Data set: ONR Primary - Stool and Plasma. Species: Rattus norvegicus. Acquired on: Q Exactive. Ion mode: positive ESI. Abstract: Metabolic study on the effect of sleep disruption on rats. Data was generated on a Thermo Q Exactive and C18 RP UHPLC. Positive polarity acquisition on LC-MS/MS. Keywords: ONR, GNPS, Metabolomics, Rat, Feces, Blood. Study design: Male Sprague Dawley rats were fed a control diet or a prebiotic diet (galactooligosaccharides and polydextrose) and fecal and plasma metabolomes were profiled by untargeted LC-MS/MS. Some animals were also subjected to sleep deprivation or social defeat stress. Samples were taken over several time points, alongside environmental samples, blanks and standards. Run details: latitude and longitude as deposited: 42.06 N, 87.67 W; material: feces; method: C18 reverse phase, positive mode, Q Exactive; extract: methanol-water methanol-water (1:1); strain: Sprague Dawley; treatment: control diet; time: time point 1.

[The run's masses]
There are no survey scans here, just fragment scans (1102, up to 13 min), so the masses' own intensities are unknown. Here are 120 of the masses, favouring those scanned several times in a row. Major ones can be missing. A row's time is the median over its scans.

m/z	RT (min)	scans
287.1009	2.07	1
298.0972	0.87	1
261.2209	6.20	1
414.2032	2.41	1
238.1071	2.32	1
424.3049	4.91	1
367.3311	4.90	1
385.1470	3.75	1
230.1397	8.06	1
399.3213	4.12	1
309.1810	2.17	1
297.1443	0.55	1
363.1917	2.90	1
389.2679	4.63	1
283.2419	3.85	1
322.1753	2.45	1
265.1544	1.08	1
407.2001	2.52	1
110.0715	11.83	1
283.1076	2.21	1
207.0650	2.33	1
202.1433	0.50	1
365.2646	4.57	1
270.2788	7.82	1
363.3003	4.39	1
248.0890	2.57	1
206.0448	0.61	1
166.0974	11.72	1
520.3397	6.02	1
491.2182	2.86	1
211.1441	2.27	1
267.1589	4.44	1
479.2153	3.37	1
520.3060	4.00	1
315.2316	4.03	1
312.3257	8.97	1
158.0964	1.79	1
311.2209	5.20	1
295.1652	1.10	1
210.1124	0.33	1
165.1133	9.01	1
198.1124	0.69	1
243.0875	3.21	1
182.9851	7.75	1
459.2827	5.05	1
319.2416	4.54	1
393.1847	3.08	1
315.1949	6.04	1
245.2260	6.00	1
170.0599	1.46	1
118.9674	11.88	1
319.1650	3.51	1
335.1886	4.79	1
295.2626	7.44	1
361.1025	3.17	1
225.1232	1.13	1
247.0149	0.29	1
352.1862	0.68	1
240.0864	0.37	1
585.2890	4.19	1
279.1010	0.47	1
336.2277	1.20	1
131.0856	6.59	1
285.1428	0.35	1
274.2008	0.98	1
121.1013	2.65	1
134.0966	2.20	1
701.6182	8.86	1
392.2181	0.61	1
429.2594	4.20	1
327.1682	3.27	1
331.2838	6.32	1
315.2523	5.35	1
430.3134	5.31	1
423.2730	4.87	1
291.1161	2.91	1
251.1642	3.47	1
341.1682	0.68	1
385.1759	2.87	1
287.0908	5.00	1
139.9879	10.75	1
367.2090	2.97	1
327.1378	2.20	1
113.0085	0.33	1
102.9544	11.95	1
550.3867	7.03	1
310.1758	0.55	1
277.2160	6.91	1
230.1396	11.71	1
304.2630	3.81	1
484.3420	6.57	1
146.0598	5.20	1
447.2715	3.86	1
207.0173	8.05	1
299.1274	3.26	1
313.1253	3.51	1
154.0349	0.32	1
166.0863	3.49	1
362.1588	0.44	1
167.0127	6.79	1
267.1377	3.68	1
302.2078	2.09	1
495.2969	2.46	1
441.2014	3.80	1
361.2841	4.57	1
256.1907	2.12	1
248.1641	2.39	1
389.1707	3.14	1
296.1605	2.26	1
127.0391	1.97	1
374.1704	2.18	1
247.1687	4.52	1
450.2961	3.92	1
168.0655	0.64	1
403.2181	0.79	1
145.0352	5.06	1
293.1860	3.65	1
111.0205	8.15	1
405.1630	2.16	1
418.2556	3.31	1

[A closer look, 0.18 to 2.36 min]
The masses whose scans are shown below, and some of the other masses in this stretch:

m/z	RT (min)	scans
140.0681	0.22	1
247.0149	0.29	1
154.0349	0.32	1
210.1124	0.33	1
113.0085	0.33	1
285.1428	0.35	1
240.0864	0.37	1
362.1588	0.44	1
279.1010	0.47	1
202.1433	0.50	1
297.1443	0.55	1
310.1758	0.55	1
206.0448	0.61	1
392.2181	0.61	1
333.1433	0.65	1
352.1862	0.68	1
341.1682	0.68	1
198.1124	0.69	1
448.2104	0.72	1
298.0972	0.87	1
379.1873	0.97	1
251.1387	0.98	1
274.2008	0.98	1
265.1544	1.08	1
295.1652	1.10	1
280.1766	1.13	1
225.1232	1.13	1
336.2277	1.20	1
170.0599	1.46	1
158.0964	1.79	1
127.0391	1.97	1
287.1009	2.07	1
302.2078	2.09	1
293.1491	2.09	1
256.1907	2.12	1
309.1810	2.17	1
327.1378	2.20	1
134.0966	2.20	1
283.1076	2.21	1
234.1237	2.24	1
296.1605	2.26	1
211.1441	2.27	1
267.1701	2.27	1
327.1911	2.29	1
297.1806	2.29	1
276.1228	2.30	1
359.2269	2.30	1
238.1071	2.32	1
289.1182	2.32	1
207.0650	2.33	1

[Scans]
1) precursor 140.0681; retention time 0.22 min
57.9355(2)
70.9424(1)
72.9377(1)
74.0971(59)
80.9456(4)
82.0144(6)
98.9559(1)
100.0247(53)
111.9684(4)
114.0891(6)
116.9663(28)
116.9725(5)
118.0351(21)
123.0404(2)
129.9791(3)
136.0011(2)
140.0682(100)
Best ion formula, uncertain: C5H11NNaO2+. Possibly formed in the source. Some main peaks are unassigned, so the spectrum may be mixed.

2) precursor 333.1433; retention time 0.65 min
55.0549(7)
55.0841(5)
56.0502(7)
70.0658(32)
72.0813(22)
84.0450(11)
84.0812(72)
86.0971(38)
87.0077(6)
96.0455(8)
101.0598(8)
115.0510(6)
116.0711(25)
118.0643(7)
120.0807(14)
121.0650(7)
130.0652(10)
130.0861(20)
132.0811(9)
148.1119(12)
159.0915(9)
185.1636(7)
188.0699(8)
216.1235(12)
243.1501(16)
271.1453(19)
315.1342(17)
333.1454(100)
Precursor loses H2O to 315.1342, C8H13NO5 to 130.0652. By mass alone: 116.0711 C5H10NO2+, 86.0971 C5H12N+, 84.0812 C5H10N+, 72.0813 C4H10N+, 70.0658 C4H8N+. Often a marker: 86.0971 (leucine or isoleucine immonium), 84.0812 (lysine or pipecolate immonium), 70.0658 (proline immonium); isomers are possible. Formula candidates: C17H21N2O5+, score 0.81. Top candidate: [M+H]+ of C17H20N2O5. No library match.

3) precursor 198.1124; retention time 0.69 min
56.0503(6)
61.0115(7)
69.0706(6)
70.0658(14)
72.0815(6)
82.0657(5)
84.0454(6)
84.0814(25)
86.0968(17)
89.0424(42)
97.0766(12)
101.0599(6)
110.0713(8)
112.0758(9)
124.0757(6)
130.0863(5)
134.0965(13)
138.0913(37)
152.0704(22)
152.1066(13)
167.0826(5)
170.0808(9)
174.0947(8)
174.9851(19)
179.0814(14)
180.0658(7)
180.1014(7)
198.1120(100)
Precursor loses CH2O2 to 152.1066, C2H6O to 152.0704, C2H4O2 to 138.0913, CH2O2 + H2O to 134.0965. Composition C10H16NO3+; not identified further. (p = 0.99)

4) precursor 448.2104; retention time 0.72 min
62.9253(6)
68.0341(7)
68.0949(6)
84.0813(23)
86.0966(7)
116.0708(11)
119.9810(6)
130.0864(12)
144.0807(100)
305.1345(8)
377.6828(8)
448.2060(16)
By mass alone: 144.0807 C10H10N+, 130.0864 C6H12NO2+, 116.0708 C5H10NO2+, 86.0966 C5H12N+, 84.0813 C5H10N+. Often a marker: 84.0813 (lysine or pipecolate immonium); isomers are possible. Formula candidates: C19H34N3O7S+, score 0.29. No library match.

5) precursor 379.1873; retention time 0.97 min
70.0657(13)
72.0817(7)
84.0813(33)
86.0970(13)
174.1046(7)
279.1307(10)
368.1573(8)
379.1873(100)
By mass alone: 86.0970 C5H12N+, 84.0813 C5H10N+, 70.0657 C4H8N+. Often a marker: 86.0970 (leucine or isoleucine immonium), 84.0813 (lysine or pipecolate immonium), 70.0657 (proline immonium); isomers are possible. Formula: undetermined. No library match.

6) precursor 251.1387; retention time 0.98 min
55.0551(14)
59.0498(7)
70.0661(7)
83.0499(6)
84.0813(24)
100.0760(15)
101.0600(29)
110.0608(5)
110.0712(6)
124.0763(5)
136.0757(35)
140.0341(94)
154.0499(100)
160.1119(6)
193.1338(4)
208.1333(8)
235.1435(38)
Best ion formula, uncertain: C13H19N2O3+. (p = 0.53)

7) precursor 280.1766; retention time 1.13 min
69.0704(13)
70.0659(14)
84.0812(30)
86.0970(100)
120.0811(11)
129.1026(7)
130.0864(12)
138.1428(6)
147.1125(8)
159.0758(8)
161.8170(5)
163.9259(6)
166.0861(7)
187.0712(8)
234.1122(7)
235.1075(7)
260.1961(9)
Best ion formula, uncertain: C13H22N5O2+. A better scan would help confirm this. (p = 0.76).
Ranked candidates for C13H21N5O2 [M+H]+: Etamiphylline, CCN(CC)CCn1cnc2c1c(=O)n(C)c(=O)n2C (0.10); other (0.90)

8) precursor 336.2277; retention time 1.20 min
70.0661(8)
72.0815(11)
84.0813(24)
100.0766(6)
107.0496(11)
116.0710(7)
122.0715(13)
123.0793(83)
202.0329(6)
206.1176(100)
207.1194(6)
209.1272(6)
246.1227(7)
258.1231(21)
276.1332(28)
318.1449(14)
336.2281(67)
Best ion formula, uncertain: C18H30N3O3+. (p = 0.57).
Ranked candidates for C18H29N3O3 [M+H]+: CC(=O)NCCCCNCCCNC(=O)CCc1ccc(O)cc1 (in silico) (0.17); other (0.83)

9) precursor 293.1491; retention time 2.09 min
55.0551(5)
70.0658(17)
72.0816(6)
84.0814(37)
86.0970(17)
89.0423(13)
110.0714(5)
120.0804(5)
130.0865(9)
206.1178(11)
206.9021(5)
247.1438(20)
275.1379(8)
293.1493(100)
Composition C15H21N2O4+; not identified further. (p = 0.97)

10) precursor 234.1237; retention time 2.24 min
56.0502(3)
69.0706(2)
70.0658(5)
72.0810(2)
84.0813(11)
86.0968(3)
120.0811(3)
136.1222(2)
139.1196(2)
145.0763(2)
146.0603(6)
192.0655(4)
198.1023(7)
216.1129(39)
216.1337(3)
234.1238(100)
Best ion formula, uncertain: C12H16N3O2+. (p = 0.82)

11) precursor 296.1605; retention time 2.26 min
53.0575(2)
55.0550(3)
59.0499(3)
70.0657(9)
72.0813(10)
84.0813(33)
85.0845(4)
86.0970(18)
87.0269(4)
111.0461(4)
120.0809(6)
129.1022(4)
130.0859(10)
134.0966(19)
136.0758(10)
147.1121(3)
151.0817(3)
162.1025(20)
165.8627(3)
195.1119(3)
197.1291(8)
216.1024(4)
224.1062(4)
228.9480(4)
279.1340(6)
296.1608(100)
Assigned ions: 162.1025 C9H12N3+, 134.0966 C9H12N+, 86.0970 C5H12N+, 84.0813 C5H10N+. Composition C14H22N3O4+; not identified further. (p = 0.93).
Ranked candidates for C14H18N2O4 [M+NH4]+: tyrosyl-proline, NC(Cc1ccc(O)cc1)C(=O)N1CCCC1C(=O)O (0.15); prolyltyrosine, O=C(O)C(Cc1ccc(O)cc1)NC(=O)C1CCCN1 (0.05); other (0.80)

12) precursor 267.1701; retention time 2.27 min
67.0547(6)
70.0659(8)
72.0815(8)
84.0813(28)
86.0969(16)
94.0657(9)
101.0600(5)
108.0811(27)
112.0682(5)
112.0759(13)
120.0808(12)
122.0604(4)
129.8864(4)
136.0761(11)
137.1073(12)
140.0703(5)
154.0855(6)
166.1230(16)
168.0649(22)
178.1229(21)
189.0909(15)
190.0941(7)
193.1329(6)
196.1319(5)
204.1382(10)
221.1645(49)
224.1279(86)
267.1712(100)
Best ion formula, uncertain: C14H23N2O3+. (p = 0.54)

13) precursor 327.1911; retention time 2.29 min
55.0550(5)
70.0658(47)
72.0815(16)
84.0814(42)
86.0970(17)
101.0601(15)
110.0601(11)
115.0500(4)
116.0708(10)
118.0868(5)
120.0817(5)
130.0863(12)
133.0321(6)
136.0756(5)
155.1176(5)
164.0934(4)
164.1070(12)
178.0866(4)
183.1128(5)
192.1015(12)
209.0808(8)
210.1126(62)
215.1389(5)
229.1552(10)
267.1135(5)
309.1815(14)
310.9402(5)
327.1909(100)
Likely formula C16H26N2O5 ([M+H]+, ion C16H27N2O5+). (p = 0.70)

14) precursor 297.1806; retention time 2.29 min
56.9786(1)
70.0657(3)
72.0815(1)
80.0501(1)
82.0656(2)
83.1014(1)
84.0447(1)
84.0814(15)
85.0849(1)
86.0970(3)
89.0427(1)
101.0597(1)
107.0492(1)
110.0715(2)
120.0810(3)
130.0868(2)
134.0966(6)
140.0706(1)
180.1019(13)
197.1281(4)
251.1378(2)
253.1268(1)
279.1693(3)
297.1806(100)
Composition C15H25N2O4+; not identified further. This ion alone may not settle the call. (p = 0.90)

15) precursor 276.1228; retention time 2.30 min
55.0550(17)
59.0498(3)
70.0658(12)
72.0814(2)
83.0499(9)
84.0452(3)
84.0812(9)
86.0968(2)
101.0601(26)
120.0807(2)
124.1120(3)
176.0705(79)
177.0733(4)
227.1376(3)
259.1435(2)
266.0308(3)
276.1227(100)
Composition C15H18NO4+; not identified further. (p = 0.99)

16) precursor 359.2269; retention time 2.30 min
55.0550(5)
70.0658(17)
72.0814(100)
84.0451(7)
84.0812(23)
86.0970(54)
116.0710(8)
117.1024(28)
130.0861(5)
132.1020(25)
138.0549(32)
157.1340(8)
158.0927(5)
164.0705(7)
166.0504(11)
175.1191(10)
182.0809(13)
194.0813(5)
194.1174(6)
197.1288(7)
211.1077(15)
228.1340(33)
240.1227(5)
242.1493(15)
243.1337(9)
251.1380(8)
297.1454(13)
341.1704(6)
Likely formula C16H30N4O5 ([M+H]+, ion C16H31N4O5+). (p = 0.94).
Ranked candidates for C16H30N4O5 [M+H]+: Val-Gln-Ile, CCC(C)C(NC(=O)C(CCC(N)=O)NC(=O)C(N)C(C)C)C(=O)O (0.15); Val-Gln-Leu, CC(C)CC(NC(=O)C(CCC(N)=O)NC(=O)C(N)C(C)C)C(=O)O (0.13); other (0.72)

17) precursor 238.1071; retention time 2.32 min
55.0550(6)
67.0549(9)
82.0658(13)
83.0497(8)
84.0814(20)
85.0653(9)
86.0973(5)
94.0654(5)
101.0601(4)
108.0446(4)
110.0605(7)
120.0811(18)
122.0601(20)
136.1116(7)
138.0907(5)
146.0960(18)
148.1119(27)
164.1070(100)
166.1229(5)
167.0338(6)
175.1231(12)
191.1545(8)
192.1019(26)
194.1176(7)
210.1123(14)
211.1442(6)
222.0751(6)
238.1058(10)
Likely formula C12H15NO4 ([M+H]+, ion C12H16NO4+). (p = 0.75)

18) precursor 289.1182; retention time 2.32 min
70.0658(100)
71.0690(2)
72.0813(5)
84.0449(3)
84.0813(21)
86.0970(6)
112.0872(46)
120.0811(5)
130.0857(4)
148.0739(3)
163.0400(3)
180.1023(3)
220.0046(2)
Best ion formula, uncertain: C15H17N2O4+. A better scan would help confirm this. (p = 0.69).
Ranked candidates for C15H16N2O4 [M+H]+: O=C(O)CCC1NC(C(=O)O)Cc2c1[nH]c1ccccc21 (0.30); other (0.70)

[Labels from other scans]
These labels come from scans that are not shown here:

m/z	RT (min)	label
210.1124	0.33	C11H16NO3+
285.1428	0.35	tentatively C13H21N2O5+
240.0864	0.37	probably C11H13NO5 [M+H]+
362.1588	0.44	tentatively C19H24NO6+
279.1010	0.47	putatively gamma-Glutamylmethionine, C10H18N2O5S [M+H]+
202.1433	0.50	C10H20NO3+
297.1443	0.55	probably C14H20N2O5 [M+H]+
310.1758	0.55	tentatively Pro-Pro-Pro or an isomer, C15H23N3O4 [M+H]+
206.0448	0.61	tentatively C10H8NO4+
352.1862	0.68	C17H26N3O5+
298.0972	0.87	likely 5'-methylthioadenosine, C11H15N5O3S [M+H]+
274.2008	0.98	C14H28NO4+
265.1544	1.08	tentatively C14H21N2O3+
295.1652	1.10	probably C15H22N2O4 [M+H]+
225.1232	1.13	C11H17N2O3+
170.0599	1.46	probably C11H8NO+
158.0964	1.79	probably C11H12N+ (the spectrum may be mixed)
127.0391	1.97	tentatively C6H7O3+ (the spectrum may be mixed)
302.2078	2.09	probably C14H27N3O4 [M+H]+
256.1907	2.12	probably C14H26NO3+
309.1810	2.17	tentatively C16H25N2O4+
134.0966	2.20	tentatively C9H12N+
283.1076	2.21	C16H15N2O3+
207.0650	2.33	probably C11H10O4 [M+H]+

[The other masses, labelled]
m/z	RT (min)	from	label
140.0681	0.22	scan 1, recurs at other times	tentatively C5H11NNaO2+ (the spectrum may be mixed) (perhaps background, or a peak's tail)
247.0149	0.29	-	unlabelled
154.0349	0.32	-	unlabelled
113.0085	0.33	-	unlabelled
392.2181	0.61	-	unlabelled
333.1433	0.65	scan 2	unlabelled
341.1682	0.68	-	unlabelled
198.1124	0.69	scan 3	C10H16NO3+
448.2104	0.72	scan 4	unlabelled
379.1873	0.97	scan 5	unlabelled
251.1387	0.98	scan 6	tentatively C13H19N2O3+
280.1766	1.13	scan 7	tentatively C13H22N5O2+
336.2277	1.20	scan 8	tentatively C18H30N3O3+
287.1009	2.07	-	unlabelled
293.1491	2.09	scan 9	C15H21N2O4+
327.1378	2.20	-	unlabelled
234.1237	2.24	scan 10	tentatively C12H16N3O2+
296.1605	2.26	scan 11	C14H22N3O4+
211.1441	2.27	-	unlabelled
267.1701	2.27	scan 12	tentatively C14H23N2O3+
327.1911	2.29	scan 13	probably C16H26N2O5 [M+H]+
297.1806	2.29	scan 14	probably C15H25N2O4+
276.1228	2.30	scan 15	C15H18NO4+
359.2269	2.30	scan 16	probably C16H30N4O5 [M+H]+
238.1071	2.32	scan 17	probably C12H15NO4 [M+H]+
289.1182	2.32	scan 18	tentatively C15H17N2O4+